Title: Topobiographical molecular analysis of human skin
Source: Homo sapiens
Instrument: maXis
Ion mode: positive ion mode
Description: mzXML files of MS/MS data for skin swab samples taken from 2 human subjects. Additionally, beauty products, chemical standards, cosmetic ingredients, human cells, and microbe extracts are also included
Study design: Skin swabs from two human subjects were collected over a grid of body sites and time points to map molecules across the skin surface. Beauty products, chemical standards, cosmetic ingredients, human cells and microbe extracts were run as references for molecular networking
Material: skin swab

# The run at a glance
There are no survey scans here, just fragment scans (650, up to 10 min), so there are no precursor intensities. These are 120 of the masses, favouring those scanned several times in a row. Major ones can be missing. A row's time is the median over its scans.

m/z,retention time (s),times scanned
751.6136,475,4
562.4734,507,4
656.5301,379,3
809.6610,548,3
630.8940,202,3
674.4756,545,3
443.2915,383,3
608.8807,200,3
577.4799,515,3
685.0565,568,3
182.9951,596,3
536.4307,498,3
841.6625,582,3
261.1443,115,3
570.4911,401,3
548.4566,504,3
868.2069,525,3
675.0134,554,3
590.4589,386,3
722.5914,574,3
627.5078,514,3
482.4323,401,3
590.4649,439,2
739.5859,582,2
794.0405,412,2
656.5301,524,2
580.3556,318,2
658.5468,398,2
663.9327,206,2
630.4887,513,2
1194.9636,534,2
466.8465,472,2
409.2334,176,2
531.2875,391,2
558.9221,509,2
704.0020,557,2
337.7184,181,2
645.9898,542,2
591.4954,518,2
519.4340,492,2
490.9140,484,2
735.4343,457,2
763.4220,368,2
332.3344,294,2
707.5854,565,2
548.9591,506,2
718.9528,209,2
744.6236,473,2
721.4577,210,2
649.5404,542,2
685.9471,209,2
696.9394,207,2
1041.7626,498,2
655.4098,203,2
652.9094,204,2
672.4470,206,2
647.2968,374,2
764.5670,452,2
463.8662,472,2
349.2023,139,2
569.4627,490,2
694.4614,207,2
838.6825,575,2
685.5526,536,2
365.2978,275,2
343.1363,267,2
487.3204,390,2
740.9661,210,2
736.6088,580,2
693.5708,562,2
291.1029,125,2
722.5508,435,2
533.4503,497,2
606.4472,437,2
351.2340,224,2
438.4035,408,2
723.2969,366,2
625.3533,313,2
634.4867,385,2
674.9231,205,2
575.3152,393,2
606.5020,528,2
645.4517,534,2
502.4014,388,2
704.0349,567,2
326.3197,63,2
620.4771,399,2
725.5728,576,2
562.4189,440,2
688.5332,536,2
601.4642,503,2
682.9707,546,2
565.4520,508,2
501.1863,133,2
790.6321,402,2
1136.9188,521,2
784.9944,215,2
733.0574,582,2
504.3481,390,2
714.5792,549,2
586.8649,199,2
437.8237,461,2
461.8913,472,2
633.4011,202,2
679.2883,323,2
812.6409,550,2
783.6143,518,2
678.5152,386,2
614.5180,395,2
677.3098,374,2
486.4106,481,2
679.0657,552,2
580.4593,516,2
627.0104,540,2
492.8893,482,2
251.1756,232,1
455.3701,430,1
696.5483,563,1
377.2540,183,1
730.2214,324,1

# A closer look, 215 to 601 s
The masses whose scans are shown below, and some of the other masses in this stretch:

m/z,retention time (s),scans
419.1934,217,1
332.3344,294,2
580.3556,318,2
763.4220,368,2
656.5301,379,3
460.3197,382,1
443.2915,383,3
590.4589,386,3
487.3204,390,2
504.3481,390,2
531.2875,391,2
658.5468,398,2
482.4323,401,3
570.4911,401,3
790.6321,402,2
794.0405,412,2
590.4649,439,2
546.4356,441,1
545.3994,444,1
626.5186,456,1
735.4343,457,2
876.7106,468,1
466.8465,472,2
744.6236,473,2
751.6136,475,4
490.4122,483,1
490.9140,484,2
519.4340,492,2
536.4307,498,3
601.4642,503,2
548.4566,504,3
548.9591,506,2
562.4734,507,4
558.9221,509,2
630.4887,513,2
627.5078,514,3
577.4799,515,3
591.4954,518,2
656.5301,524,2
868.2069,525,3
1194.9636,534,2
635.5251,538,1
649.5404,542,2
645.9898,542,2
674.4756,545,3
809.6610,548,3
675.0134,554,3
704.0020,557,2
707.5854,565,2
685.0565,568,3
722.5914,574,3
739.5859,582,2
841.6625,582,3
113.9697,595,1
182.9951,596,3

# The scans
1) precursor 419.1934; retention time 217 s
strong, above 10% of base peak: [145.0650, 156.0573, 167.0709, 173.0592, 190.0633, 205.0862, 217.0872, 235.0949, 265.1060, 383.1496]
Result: Reads as metal adduct ion. Estimated probability 0.56.

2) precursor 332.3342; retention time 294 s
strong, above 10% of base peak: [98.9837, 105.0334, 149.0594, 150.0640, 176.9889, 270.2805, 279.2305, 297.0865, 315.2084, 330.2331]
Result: Tentative composition C23H42N+. A better scan would help confirm this. Much of the strong signal is not assigned to this ion.

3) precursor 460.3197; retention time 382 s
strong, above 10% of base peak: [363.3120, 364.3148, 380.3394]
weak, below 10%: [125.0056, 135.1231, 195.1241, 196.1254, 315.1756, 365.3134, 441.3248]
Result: Tentative composition C22H47NNaO7+. Another ion of the same compound would help confirm this. Estimated probability 0.77.
Annotated peaks:
  363.3120: C20H43O5+ loss of C2H4NNaO2

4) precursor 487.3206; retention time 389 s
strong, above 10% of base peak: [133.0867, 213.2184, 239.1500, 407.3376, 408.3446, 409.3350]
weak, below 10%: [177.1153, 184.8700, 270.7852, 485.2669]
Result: Tentative composition C24H48NaO8+. Another ion of the same compound would help confirm this. Estimated probability 0.57.
Annotated peaks:
  133.0867: C6H13O3+
  213.2184: C14H29O+
  239.1500: C10H23O6+
  407.3376: C22H47O6+ loss of C2HNaO2

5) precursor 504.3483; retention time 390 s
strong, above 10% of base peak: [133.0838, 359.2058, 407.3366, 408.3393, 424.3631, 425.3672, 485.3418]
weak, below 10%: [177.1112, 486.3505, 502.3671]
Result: Tentative composition C24H51NNaO8+. Another ion of the same compound would help confirm this. Estimated probability 0.63.
Annotated peaks:
  133.0838: C6H13O3+
  177.1112: C8H17O4+
  359.2058: C16H32NaO7+
  407.3366: C22H47O6+ loss of C2H4NNaO2

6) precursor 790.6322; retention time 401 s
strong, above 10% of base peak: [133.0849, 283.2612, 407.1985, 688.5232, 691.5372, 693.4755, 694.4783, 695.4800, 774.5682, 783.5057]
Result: Tentative composition C44H89NO8P+.

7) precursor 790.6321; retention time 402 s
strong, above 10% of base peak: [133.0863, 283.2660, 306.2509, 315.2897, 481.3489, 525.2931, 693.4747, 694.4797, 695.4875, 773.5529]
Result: Tentative composition C44H89NO8P+.

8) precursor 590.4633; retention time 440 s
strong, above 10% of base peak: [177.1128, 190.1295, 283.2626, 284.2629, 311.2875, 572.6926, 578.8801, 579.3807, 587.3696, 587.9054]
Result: Tentative composition C32H64NO8+.

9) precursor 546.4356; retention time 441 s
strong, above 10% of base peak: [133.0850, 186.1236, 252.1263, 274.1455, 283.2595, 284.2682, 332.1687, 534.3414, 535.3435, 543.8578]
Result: Tentative composition C30H60NO7+.

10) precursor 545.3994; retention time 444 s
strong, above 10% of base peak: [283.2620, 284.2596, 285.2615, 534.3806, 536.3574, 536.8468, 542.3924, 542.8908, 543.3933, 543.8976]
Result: Tentative composition C28H58NaO8+. Another ion of the same compound would help confirm this. Much of the strong signal is not assigned to this ion.

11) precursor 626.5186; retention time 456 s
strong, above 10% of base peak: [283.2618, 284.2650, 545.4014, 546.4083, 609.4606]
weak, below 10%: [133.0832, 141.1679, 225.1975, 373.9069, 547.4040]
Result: Tentative composition C33H72NO9+.

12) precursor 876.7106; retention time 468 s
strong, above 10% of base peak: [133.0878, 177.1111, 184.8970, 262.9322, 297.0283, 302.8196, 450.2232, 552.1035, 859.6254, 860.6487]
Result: Tentative composition C56H94NO6+. A better scan would help confirm this.

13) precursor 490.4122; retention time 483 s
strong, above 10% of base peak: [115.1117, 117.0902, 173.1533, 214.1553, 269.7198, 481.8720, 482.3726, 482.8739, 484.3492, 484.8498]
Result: Tentative composition C27H56NO6+. A better scan would help confirm this. Much of the strong signal is not assigned to this ion.

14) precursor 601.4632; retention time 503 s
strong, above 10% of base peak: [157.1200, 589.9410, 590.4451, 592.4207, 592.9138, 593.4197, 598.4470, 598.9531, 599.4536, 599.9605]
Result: Tentative composition C32H66NaO8+. Another ion of the same compound would help confirm this.

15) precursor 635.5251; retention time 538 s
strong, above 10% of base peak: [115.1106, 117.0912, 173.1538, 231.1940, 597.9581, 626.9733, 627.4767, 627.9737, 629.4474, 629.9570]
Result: Tentative composition C39H71O6+. A better scan would help confirm this.

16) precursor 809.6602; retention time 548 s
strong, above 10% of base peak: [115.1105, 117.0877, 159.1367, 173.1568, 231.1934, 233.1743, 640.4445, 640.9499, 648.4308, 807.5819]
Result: Tentative composition C56H86N2Na+. Another ion of the same compound would help confirm this.

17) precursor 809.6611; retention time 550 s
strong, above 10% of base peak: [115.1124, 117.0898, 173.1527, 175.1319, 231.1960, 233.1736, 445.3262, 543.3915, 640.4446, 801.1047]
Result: Tentative composition C56H86N2Na+. Another ion of the same compound would help confirm this.

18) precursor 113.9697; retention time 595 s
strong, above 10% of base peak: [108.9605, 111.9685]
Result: Reads as inorganic or metal-containing ion. Estimated probability 0.80.

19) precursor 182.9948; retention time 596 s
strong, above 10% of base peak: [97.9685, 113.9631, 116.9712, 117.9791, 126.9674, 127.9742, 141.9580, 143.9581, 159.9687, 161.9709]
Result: Reads as inorganic or metal-containing ion. Estimated probability 0.80.

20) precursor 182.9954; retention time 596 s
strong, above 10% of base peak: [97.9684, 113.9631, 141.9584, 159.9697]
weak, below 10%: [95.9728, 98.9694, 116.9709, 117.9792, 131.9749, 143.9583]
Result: Reads as inorganic or metal-containing ion. Estimated probability 0.80.

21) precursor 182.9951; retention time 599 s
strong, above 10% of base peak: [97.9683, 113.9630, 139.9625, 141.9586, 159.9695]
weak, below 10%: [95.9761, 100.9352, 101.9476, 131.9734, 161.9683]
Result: Reads as inorganic or metal-containing ion. Estimated probability 0.80.

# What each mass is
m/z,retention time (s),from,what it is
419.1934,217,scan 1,probably a metal adduct ion
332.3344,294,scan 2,tentatively C23H42N+ (the spectrum may be mixed)
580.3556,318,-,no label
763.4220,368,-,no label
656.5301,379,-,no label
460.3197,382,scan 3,"tentatively C22H47NNaO7+, in a PEG-type series, so probably a contaminant"
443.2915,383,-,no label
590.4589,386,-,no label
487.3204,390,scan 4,tentatively C24H48NaO8+
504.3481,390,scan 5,"tentatively C24H51NNaO8+, in a PEG-type series, so probably a contaminant"
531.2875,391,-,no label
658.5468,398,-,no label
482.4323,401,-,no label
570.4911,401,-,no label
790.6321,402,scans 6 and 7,tentatively C44H89NO8P+
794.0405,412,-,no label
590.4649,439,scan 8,tentatively C32H64NO8+
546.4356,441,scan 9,tentatively C30H60NO7+
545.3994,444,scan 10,tentatively C28H58NaO8+ (the spectrum may be mixed)
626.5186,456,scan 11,tentatively C33H72NO9+
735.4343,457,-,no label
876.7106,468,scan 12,tentatively C56H94NO6+
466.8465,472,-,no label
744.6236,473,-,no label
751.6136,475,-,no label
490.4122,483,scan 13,tentatively C27H56NO6+ (the spectrum may be mixed)
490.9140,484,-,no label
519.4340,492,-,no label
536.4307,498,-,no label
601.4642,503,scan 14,tentatively C32H66NaO8+
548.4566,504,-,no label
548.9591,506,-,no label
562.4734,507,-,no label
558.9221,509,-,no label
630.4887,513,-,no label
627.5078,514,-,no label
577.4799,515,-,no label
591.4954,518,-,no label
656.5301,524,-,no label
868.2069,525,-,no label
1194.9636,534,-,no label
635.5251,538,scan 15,tentatively C39H71O6+
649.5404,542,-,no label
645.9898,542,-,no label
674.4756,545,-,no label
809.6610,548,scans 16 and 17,tentatively C56H86N2Na+
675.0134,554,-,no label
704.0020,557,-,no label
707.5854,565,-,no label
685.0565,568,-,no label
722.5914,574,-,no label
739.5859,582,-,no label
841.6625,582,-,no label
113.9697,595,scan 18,probably an inorganic or metal-containing ion
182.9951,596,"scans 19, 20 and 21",probably an inorganic or metal-containing ion